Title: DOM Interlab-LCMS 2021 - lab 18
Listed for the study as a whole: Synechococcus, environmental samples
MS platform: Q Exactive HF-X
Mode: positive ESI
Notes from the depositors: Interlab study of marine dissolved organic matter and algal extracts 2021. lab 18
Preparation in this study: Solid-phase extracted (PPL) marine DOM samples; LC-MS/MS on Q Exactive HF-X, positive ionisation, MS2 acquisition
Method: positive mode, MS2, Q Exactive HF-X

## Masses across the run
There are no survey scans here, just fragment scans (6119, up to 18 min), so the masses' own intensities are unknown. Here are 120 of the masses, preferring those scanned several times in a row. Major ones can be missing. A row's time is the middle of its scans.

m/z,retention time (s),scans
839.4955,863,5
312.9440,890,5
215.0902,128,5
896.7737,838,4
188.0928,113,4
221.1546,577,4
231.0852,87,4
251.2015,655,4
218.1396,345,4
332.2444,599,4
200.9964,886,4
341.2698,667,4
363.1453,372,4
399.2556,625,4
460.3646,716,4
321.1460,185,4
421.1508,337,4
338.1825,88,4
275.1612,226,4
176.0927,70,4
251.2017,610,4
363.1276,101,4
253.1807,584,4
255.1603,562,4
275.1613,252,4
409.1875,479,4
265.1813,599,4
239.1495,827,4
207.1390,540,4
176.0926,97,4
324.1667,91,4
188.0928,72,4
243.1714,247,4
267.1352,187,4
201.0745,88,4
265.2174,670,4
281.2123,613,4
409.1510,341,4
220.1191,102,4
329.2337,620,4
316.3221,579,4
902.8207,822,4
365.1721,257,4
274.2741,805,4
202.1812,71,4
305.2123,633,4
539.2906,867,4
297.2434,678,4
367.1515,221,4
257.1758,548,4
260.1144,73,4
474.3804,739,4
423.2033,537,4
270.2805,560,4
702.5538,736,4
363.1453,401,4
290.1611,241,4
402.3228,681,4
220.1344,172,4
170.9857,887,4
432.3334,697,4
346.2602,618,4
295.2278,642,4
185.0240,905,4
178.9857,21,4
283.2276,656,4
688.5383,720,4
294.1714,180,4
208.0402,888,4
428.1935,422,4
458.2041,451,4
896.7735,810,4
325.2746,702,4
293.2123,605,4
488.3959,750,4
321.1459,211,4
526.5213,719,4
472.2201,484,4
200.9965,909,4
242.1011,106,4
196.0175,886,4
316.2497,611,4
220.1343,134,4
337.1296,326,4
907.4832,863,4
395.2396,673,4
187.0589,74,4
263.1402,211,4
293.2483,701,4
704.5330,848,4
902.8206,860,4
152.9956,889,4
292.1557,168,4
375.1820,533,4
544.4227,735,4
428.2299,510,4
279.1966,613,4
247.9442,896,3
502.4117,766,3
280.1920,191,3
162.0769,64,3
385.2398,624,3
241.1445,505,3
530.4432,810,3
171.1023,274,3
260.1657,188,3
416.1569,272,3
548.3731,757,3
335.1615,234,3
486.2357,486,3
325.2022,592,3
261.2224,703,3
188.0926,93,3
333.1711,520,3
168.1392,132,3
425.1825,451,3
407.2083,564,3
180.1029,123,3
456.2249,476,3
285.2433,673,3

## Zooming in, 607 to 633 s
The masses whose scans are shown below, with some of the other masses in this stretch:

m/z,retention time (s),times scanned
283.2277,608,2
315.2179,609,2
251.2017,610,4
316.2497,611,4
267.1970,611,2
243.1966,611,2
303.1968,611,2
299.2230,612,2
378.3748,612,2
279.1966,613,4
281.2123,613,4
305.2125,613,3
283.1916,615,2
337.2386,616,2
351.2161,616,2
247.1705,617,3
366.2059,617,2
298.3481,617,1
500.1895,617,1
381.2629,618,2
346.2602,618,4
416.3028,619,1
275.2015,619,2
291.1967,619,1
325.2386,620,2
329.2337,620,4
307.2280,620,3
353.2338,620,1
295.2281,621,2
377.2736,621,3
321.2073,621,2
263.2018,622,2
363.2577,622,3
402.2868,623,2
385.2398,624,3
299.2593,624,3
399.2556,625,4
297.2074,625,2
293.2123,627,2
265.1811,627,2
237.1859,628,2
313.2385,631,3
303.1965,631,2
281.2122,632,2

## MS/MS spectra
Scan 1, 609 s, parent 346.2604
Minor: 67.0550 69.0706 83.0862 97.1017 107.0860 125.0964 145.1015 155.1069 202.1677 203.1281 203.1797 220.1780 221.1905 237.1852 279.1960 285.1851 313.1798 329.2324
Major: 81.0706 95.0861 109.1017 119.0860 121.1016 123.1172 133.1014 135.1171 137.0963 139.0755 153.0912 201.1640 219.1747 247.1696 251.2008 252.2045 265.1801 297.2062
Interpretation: Ion formula C18H36NO5+; adduct and structure open. Estimated probability 1.00.
Peak assignments: 67.0550 = C5H7+; 69.0706 = C5H9+; 81.0706 = C6H9+; 83.0862 = C6H11+; 95.0861 = C7H11+; 97.1017 = C7H13+; 107.0860 = C8H11+; 109.1017 = C8H13+; 119.0860 = C9H11+; 121.1016 = C9H13+; 123.1172 = C9H15+; 125.0964 = C8H13O+; 133.1014 = C10H13+; 135.1171 = C10H15+; 137.0963 = C9H13O+; 139.0755 = C8H11O2+; 145.1015 = C11H13+; 153.0912 = C9H13O2+; 155.1069 = C9H15O2+; 201.1640 = C15H21+; 203.1281 = C10H19O4+; 203.1797 = C15H23+; 219.1747 = C15H23O+; 221.1905 = C15H25O+; 237.1852 = C15H25O2+; 247.1696 = C16H23O2+; 251.2008 = C16H27O2+; 265.1801 = C16H25O3+; 279.1960 = C17H27O3+; 297.2062 = C17H29O4+; 329.2324 = C18H33O5+

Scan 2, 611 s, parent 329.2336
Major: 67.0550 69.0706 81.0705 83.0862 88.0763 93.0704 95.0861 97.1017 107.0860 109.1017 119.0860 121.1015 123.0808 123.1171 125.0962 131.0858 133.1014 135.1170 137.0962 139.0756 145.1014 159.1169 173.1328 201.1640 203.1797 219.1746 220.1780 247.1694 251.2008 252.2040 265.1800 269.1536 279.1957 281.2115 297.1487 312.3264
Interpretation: Likely formula C18H32O5 ([M+H]+, ion C18H33O5+). Estimated probability 0.89.
Peak assignments: 67.0550 = C5H7+; 69.0706 = C5H9+; 81.0705 = C6H9+; 83.0862 = C6H11+; 93.0704 = C7H9+; 95.0861 = C7H11+; 97.1017 = C7H13+; 107.0860 = C8H11+; 109.1017 = C8H13+; 119.0860 = C9H11+; 121.1015 = C9H13+; 123.0808 = C8H11O+; 123.1171 = C9H15+; 125.0962 = C8H13O+; 131.0858 = C10H11+; 133.1014 = C10H13+; 135.1170 = C10H15+; 137.0962 = C9H13O+; 139.0756 = C8H11O2+; 145.1014 = C11H13+; 159.1169 = C12H15+; 173.1328 = C13H17+; 201.1640 = C15H21+; 203.1797 = C15H23+; 219.1746 = C15H23O+; 247.1694 = C16H23O2+; 251.2008 = C16H27O2+; 265.1800 = C16H25O3+; 279.1957 = C17H27O3+; 281.2115 = C17H29O3+

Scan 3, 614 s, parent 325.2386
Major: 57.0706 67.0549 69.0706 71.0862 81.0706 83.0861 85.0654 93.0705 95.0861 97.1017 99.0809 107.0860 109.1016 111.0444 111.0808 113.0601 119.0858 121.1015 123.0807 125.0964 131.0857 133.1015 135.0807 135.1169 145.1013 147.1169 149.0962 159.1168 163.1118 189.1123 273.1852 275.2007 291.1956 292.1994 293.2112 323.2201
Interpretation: Likely formula C19H32O4 ([M+H]+, ion C19H33O4+). Estimated probability 0.95.
Peak assignments: 57.0706 = C4H9+; 67.0549 = C5H7+; 69.0706 = C5H9+; 71.0862 = C5H11+; 81.0706 = C6H9+; 83.0861 = C6H11+; 85.0654 = C5H9O+; 93.0705 = C7H9+; 95.0861 = C7H11+; 97.1017 = C7H13+; 99.0809 = C6H11O+; 107.0860 = C8H11+; 109.1016 = C8H13+; 111.0444 = C6H7O2+; 111.0808 = C7H11O+; 113.0601 = C6H9O2+; 119.0858 = C9H11+; 121.1015 = C9H13+; 123.0807 = C8H11O+; 125.0964 = C8H13O+; 131.0857 = C10H11+; 133.1015 = C10H13+; 135.0807 = C9H11O+; 135.1169 = C10H15+; 145.1013 = C11H13+; 147.1169 = C11H15+; 149.0962 = C10H13O+; 159.1168 = C12H15+; 163.1118 = C11H15O+; 189.1123 = C9H17O4+; 273.1852 = C18H25O2+; 275.2007 = C18H27O2+; 291.1956 = C18H27O3+; 293.2112 = C18H29O3+

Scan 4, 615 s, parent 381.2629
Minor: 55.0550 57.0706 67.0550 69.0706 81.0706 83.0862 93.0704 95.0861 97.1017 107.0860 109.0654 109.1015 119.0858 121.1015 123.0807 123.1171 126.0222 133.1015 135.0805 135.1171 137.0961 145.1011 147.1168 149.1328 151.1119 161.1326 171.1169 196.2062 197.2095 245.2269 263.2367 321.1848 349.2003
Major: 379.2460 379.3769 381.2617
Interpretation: Ion formula probably C20H38NaO5+. This ion alone may not settle the call. Estimated probability 0.51.
Peak assignments: 55.0550 = C4H7+; 57.0706 = C4H9+; 67.0550 = C5H7+; 69.0706 = C5H9+; 81.0706 = C6H9+; 83.0862 = C6H11+; 93.0704 = C7H9+; 95.0861 = C7H11+; 97.1017 = C7H13+; 107.0860 = C8H11+; 109.0654 = C7H9O+; 109.1015 = C8H13+; 119.0858 = C9H11+; 121.1015 = C9H13+; 123.0807 = C8H11O+; 123.1171 = C9H15+; 133.1015 = C10H13+; 135.0805 = C9H11O+; 135.1171 = C10H15+; 137.0961 = C9H13O+; 145.1011 = C11H13+; 147.1168 = C11H15+; 149.1328 = C11H17+; 151.1119 = C10H15O+; 161.1326 = C12H17+; 171.1169 = C13H15+; 245.2269 = C18H29+; 381.2617 = precursor

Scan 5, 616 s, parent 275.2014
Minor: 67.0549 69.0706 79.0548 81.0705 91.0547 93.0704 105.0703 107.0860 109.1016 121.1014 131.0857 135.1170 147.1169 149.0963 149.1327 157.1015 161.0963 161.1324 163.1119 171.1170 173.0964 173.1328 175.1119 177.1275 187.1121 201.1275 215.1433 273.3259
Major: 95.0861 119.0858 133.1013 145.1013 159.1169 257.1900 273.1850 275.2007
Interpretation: Ion formula C18H27O2+; adduct and structure open. Estimated probability 1.00. Class: Fatty Acyls.
Peak assignments: 67.0549 = C5H7+; 69.0706 = C5H9+; 79.0548 = C6H7+; 81.0705 = C6H9+; 91.0547 = C7H7+; 93.0704 = C7H9+; 95.0861 = C7H11+; 105.0703 = C8H9+; 107.0860 = C8H11+; 109.1016 = C8H13+; 119.0858 = C9H11+; 121.1014 = C9H13+; 131.0857 = C10H11+; 133.1013 = C10H13+; 135.1170 = C10H15+; 145.1013 = C11H13+; 147.1169 = C11H15+; 149.0963 = C10H13O+; 149.1327 = C11H17+; 157.1015 = C12H13+; 159.1169 = C12H15+; 161.0963 = C11H13O+; 161.1324 = C12H17+; 163.1119 = C11H15O+; 171.1170 = C13H15+; 173.0964 = C12H13O+; 173.1328 = C13H17+; 175.1119 = C12H15O+; 177.1275 = C12H17O+; 187.1121 = C13H15O+; 201.1275 = C14H17O+; 215.1433 = C15H19O+; 257.1900 = C18H25O+; 275.2007 = precursor

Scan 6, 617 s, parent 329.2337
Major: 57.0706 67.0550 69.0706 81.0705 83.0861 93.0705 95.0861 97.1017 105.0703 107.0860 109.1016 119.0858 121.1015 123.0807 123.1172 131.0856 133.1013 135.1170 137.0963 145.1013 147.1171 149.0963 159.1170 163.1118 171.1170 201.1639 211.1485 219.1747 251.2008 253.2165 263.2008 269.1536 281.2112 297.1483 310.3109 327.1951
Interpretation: Likely formula C18H32O5 ([M+H]+, ion C18H33O5+). Estimated probability 0.85.
Peak assignments: 57.0706 = C4H9+; 67.0550 = C5H7+; 69.0706 = C5H9+; 81.0705 = C6H9+; 83.0861 = C6H11+; 93.0705 = C7H9+; 95.0861 = C7H11+; 97.1017 = C7H13+; 105.0703 = C8H9+; 107.0860 = C8H11+; 109.1016 = C8H13+; 119.0858 = C9H11+; 121.1015 = C9H13+; 123.0807 = C8H11O+; 123.1172 = C9H15+; 131.0856 = C10H11+; 133.1013 = C10H13+; 135.1170 = C10H15+; 137.0963 = C9H13O+; 145.1013 = C11H13+; 147.1171 = C11H15+; 149.0963 = C10H13O+; 159.1170 = C12H15+; 163.1118 = C11H15O+; 171.1170 = C13H15+; 201.1639 = C15H21+; 211.1485 = C16H19+; 219.1747 = C15H23O+; 251.2008 = C16H27O2+; 253.2165 = C16H29O2+; 263.2008 = C17H27O2+; 281.2112 = C17H29O3+

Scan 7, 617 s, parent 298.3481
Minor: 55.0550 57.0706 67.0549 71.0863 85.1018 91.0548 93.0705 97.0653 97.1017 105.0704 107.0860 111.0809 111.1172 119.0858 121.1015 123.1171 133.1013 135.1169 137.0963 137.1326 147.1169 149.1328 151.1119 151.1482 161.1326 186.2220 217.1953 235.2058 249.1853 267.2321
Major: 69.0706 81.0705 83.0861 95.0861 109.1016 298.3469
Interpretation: Ion formula probably C20H44N+.

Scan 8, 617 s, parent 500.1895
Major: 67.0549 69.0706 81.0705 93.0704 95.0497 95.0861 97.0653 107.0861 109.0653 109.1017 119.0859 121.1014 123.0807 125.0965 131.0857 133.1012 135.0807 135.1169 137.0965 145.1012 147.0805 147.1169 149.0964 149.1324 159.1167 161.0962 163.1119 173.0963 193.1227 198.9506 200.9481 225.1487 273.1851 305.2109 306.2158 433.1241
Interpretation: Low-mass fragments fit 159.1167 C12H15+, 149.1324 C11H17+, 147.1169 C11H15+, 145.1012 C11H13+, 135.1169 C10H15+, 133.1012 C10H13+, 131.0857 C10H11+, 121.1014 C9H13+, 119.0859 C9H11+, 109.1017 C8H13+, 109.0653 C7H9O+, 107.0861 C8H11+, 97.0653 C6H9O+, 95.0861 C7H11+, 95.0497 C6H7O+, 93.0704 C7H9+, 81.0705 C6H9+, 69.0706 C5H9+, 67.0549 C5H7+. Tentative formulas, best first: C21H30N3O11+ 0.27. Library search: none.

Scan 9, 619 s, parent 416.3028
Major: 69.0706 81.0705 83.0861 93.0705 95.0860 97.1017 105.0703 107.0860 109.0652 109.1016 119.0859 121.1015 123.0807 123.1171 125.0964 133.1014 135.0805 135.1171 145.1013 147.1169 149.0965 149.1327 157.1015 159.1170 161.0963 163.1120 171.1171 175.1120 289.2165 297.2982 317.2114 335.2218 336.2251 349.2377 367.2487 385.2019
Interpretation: Likely formula C22H38O6 ([M+NH4]+, ion C22H42NO6+). Estimated probability 0.96.
Peak assignments: 69.0706 = C5H9+; 81.0705 = C6H9+; 83.0861 = C6H11+; 93.0705 = C7H9+; 95.0860 = C7H11+; 97.1017 = C7H13+; 105.0703 = C8H9+; 107.0860 = C8H11+; 109.0652 = C7H9O+; 109.1016 = C8H13+; 119.0859 = C9H11+; 121.1015 = C9H13+; 123.0807 = C8H11O+; 123.1171 = C9H15+; 125.0964 = C8H13O+; 133.1014 = C10H13+; 135.0805 = C9H11O+; 135.1171 = C10H15+; 145.1013 = C11H13+; 147.1169 = C11H15+; 149.0965 = C10H13O+; 149.1327 = C11H17+; 157.1015 = C12H13+; 159.1170 = C12H15+; 161.0963 = C11H13O+; 163.1120 = C11H15O+; 171.1171 = C13H15+; 175.1120 = C12H15O+; 289.2165 = C19H29O2+; 317.2114 = C20H29O3+; 335.2218 = C20H31O4+; 349.2377 = C21H33O4+; 367.2487 = C21H35O5+

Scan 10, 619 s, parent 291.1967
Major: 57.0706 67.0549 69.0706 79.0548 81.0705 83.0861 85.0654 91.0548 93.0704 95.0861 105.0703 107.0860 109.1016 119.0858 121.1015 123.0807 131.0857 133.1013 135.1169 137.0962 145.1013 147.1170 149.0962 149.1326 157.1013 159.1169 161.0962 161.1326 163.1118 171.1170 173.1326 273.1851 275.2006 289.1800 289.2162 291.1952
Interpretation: Ion formula C18H27O3+; adduct and structure open. Estimated probability 1.00.
Peak assignments: 57.0706 = C4H9+; 67.0549 = C5H7+; 69.0706 = C5H9+; 79.0548 = C6H7+; 81.0705 = C6H9+; 83.0861 = C6H11+; 85.0654 = C5H9O+; 91.0548 = C7H7+; 93.0704 = C7H9+; 95.0861 = C7H11+; 105.0703 = C8H9+; 107.0860 = C8H11+; 109.1016 = C8H13+; 119.0858 = C9H11+; 121.1015 = C9H13+; 123.0807 = C8H11O+; 131.0857 = C10H11+; 133.1013 = C10H13+; 135.1169 = C10H15+; 137.0962 = C9H13O+; 145.1013 = C11H13+; 147.1170 = C11H15+; 149.0962 = C10H13O+; 149.1326 = C11H17+; 157.1013 = C12H13+; 159.1169 = C12H15+; 161.0962 = C11H13O+; 161.1326 = C12H17+; 163.1118 = C11H15O+; 171.1170 = C13H15+; 173.1326 = C13H17+; 273.1851 = C18H25O2+; 291.1952 = precursor

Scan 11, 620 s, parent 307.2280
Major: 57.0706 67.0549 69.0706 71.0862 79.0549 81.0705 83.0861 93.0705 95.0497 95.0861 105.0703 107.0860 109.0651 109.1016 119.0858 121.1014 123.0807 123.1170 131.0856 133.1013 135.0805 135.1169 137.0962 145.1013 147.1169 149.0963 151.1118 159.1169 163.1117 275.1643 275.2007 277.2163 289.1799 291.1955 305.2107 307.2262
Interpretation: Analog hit: FA 18:3;O2 | [M+H-H2O]+ | delta +14.0157 | +CH2. Ion formula C19H31O3+. Treat the relationship as a lead only.
Peak assignments: 67.0549 = C5H7+; 69.0706 = C5H9+; 79.0549 = C6H7+; 81.0705 = C6H9+; 83.0861 = C6H11+; 93.0705 = C7H9+; 95.0497 = C6H7O+; 95.0861 = C7H11+; 105.0703 = C8H9+; 107.0860 = C8H11+; 109.0651 = C7H9O+; 109.1016 = C8H13+; 119.0858 = C9H11+; 121.1014 = C9H13+; 123.0807 = C8H11O+; 123.1170 = C9H15+; 131.0856 = C10H11+; 133.1013 = C10H13+; 135.0805 = C9H11O+; 135.1169 = C10H15+; 137.0962 = C9H13O+; 145.1013 = C11H13+; 147.1169 = C11H15+; 149.0963 = C10H13O+; 151.1118 = C10H15O+; 159.1169 = C12H15+; 163.1117 = C11H15O+; 275.2007 = C18H27O2+; 307.2262 = precursor

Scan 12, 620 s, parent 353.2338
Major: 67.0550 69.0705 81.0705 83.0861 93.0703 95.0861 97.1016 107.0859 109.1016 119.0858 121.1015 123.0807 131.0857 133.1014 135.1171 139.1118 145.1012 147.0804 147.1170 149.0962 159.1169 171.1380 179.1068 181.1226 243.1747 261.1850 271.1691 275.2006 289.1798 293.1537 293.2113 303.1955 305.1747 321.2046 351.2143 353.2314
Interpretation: Ion formula C20H33O5+; adduct and structure open. Estimated probability 1.00.
Peak assignments: 67.0550 = C5H7+; 69.0705 = C5H9+; 81.0705 = C6H9+; 83.0861 = C6H11+; 93.0703 = C7H9+; 95.0861 = C7H11+; 97.1016 = C7H13+; 107.0859 = C8H11+; 109.1016 = C8H13+; 119.0858 = C9H11+; 121.1015 = C9H13+; 123.0807 = C8H11O+; 131.0857 = C10H11+; 133.1014 = C10H13+; 135.1171 = C10H15+; 139.1118 = C9H15O+; 145.1012 = C11H13+; 147.0804 = C10H11O+; 147.1170 = C11H15+; 149.0962 = C10H13O+; 159.1169 = C12H15+; 171.1380 = C10H19O2+; 179.1068 = C11H15O2+; 181.1226 = C11H17O2+; 243.1747 = C17H23O+; 261.1850 = C17H25O2+; 271.1691 = C18H23O2+; 275.2006 = C18H27O2+; 289.1798 = C18H25O3+; 293.2113 = C18H29O3+; 303.1955 = C19H27O3+; 305.1747 = C18H25O4+; 353.2314 = precursor

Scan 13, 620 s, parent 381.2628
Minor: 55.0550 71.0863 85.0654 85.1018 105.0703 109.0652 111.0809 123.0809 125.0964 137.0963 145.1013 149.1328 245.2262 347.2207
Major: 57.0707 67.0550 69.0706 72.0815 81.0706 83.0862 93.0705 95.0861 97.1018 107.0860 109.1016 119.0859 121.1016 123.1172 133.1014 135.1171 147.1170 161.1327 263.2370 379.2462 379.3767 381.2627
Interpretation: Low-mass fragments fit 161.1327 C12H17+, 149.1328 C11H17+, 147.1170 C11H15+, 145.1013 C11H13+, 135.1171 C10H15+, 133.1014 C10H13+, 123.1172 C9H15+, 123.0809 C8H11O+, 121.1016 C9H13+, 119.0859 C9H11+, 111.0809 C7H11O+, 109.1016 C8H13+, 109.0652 C7H9O+, 107.0860 C8H11+, 105.0703 C8H9+, 97.1018 C7H13+, 95.0861 C7H11+, 93.0705 C7H9+, 85.1018 C6H13+, 85.0654 C5H9O+, 83.0862 C6H11+, 81.0706 C6H9+, 72.0815 C4H10N+, 71.0863 C5H11+, 69.0706 C5H9+, 67.0550 C5H7+, 57.0707 C4H9+, 55.0550 C4H7+. No confident formula. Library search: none.

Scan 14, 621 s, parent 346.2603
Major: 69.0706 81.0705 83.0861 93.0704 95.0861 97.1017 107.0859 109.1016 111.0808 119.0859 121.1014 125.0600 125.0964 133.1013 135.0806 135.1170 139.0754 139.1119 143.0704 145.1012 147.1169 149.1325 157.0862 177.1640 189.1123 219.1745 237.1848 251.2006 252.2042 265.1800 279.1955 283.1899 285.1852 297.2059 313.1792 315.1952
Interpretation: Appears at about the same time as scan 2, and together they fit one molecule, C18H32O5, as [M+H]+ there and [M+NH4]+ here. The ion is then C18H36NO5+.
Peak assignments: 69.0706 = C5H9+; 81.0705 = C6H9+; 83.0861 = C6H11+; 93.0704 = C7H9+; 95.0861 = C7H11+; 97.1017 = C7H13+; 107.0859 = C8H11+; 109.1016 = C8H13+; 111.0808 = C7H11O+; 119.0859 = C9H11+; 121.1014 = C9H13+; 125.0600 = C7H9O2+; 125.0964 = C8H13O+; 133.1013 = C10H13+; 135.0806 = C9H11O+; 135.1170 = C10H15+; 139.0754 = C8H11O2+; 139.1119 = C9H15O+; 143.0704 = C7H11O3+; 145.1012 = C11H13+; 147.1169 = C11H15+; 149.1325 = C11H17+; 157.0862 = C8H13O3+; 177.1640 = C13H21+; 189.1123 = C9H17O4+; 219.1745 = C15H23O+; 237.1848 = C15H25O2+; 251.2006 = C16H27O2+; 265.1800 = C16H25O3+; 279.1955 = C17H27O3+; 283.1899 = C16H27O4+; 297.2059 = C17H29O4+

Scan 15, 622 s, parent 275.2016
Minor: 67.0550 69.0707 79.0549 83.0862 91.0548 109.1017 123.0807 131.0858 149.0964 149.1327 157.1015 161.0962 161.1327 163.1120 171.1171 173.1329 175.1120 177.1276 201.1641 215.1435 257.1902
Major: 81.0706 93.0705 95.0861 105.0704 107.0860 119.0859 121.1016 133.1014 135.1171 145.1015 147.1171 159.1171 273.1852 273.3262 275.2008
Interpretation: Ion formula C18H27O2+; adduct and structure open. Estimated probability 1.00. Class: Fatty Acyls.
Peak assignments: 67.0550 = C5H7+; 69.0707 = C5H9+; 79.0549 = C6H7+; 81.0706 = C6H9+; 83.0862 = C6H11+; 91.0548 = C7H7+; 93.0705 = C7H9+; 95.0861 = C7H11+; 105.0704 = C8H9+; 107.0860 = C8H11+; 109.1017 = C8H13+; 119.0859 = C9H11+; 121.1016 = C9H13+; 123.0807 = C8H11O+; 131.0858 = C10H11+; 133.1014 = C10H13+; 135.1171 = C10H15+; 145.1015 = C11H13+; 147.1171 = C11H15+; 149.0964 = C10H13O+; 149.1327 = C11H17+; 157.1015 = C12H13+; 159.1171 = C12H15+; 161.0962 = C11H13O+; 161.1327 = C12H17+; 163.1120 = C11H15O+; 171.1171 = C13H15+; 173.1329 = C13H17+; 175.1120 = C12H15O+; 177.1276 = C12H17O+; 201.1641 = C15H21+; 215.1435 = C15H19O+; 257.1902 = C18H25O+; 275.2008 = precursor

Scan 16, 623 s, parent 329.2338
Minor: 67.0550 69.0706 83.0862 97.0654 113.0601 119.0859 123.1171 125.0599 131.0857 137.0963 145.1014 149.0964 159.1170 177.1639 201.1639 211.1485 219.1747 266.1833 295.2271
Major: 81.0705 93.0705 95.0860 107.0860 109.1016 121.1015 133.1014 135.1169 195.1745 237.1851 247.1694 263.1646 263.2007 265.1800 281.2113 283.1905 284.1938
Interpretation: Likely formula C18H32O5 ([M+H]+, ion C18H33O5+). Estimated probability 0.87.
Peak assignments: 67.0550 = C5H7+; 69.0706 = C5H9+; 81.0705 = C6H9+; 83.0862 = C6H11+; 93.0705 = C7H9+; 95.0860 = C7H11+; 97.0654 = C6H9O+; 107.0860 = C8H11+; 109.1016 = C8H13+; 113.0601 = C6H9O2+; 119.0859 = C9H11+; 121.1015 = C9H13+; 123.1171 = C9H15+; 125.0599 = C7H9O2+; 131.0857 = C10H11+; 133.1014 = C10H13+; 135.1169 = C10H15+; 137.0963 = C9H13O+; 145.1014 = C11H13+; 149.0964 = C10H13O+; 159.1170 = C12H15+; 177.1639 = C13H21+; 195.1745 = C13H23O+; 201.1639 = C15H21+; 211.1485 = C16H19+; 219.1747 = C15H23O+; 237.1851 = C15H25O2+; 247.1694 = C16H23O2+; 263.1646 = C16H23O3+; 263.2007 = C17H27O2+; 265.1800 = C16H25O3+; 281.2113 = C17H29O3+; 283.1905 = C16H27O4+

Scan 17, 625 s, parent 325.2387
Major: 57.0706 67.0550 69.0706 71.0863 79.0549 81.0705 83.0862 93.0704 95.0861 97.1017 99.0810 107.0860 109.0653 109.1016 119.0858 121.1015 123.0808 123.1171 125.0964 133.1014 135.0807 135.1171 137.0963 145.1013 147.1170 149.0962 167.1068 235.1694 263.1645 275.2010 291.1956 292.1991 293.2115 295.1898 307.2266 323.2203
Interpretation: Likely formula C19H32O4 ([M+H]+, ion C19H33O4+). Estimated probability 0.90.
Peak assignments: 57.0706 = C4H9+; 67.0550 = C5H7+; 69.0706 = C5H9+; 71.0863 = C5H11+; 79.0549 = C6H7+; 81.0705 = C6H9+; 83.0862 = C6H11+; 93.0704 = C7H9+; 95.0861 = C7H11+; 97.1017 = C7H13+; 99.0810 = C6H11O+; 107.0860 = C8H11+; 109.0653 = C7H9O+; 109.1016 = C8H13+; 119.0858 = C9H11+; 121.1015 = C9H13+; 123.0808 = C8H11O+; 123.1171 = C9H15+; 125.0964 = C8H13O+; 133.1014 = C10H13+; 135.0807 = C9H11O+; 135.1171 = C10H15+; 137.0963 = C9H13O+; 145.1013 = C11H13+; 147.1170 = C11H15+; 149.0962 = C10H13O+; 167.1068 = C10H15O2+; 235.1694 = C15H23O2+; 263.1645 = C16H23O3+; 275.2010 = C18H27O2+; 291.1956 = C18H27O3+; 293.2115 = C18H29O3+; 295.1898 = C17H27O4+; 307.2266 = C19H31O3+

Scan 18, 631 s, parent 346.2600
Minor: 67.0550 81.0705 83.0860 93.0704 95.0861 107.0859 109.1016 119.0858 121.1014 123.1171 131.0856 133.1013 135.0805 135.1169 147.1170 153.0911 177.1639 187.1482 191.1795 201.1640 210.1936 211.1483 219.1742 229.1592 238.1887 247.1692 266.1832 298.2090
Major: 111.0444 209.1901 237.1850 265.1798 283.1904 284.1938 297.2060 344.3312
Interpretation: This mass peaks at the same time as that of scan 2, and together they fit one molecule, C18H32O5, as [M+H]+ there and [M+NH4]+ here. That would make the ion C18H36NO5+.
Peak assignments: 81.0705 = C6H9+; 95.0861 = C7H11+; 109.1016 = C8H13+; 111.0444 = C6H7O2+; 121.1014 = C9H13+; 201.1640 = C15H21+; 209.1901 = C14H25O+; 237.1850 = C15H25O2+; 247.1692 = C16H23O2+; 265.1798 = C16H25O3+; 283.1904 = C16H27O4+; 297.2060 = C17H29O4+

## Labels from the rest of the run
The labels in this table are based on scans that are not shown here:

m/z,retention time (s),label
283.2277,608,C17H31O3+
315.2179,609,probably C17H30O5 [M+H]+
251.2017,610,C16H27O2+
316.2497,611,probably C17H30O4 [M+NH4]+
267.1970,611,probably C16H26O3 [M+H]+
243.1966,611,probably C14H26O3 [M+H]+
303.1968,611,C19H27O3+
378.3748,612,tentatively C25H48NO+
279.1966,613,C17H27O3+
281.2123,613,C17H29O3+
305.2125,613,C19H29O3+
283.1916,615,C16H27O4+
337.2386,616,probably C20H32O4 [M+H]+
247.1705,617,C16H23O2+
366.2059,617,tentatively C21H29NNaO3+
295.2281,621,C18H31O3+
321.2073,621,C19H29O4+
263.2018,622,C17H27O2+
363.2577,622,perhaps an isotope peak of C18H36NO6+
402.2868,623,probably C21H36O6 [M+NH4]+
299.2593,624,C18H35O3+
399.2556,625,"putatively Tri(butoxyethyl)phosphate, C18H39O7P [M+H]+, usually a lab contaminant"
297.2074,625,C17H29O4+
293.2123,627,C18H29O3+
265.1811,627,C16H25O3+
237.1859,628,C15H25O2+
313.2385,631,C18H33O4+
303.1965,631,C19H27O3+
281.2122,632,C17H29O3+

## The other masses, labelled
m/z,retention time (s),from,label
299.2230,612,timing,probably [M+H]+ of the molecule that gives 316.2497 (C17H30O4)
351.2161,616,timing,probably [M+Na]+ of the molecule that gives 329.2337 (C18H32O5)
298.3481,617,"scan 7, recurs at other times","tentatively C20H44N+ (perhaps background, or a peak's tail)"
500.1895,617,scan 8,unlabelled
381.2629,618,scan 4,tentatively C20H38NaO5+
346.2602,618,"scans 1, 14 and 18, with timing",probably [M+NH4]+ of the molecule that gives 329.2337 (C18H32O5)
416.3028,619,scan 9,probably C22H38O6 [M+NH4]+
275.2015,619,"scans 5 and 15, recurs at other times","C18H27O2+ (perhaps background, or a peak's tail)"
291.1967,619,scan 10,C18H27O3+
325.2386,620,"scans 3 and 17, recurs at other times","probably C19H32O4 [M+H]+ (perhaps background, or a peak's tail)"
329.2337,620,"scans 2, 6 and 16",probably C18H32O5 [M+H]+
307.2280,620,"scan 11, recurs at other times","C19H31O3+ (perhaps background, or a peak's tail)"
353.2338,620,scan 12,C20H33O5+
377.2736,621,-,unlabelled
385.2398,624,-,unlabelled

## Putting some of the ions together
- At 611 s, 2 masses probably come from one molecule, C17H30O4: 316.2497 [M+NH4]+ and 299.2230 [M+H]+.
- At 620 s, 3 masses probably come from one molecule, C18H32O5: 329.2337 [M+H]+, 351.2161 [M+Na]+ and 346.2602 [M+NH4]+.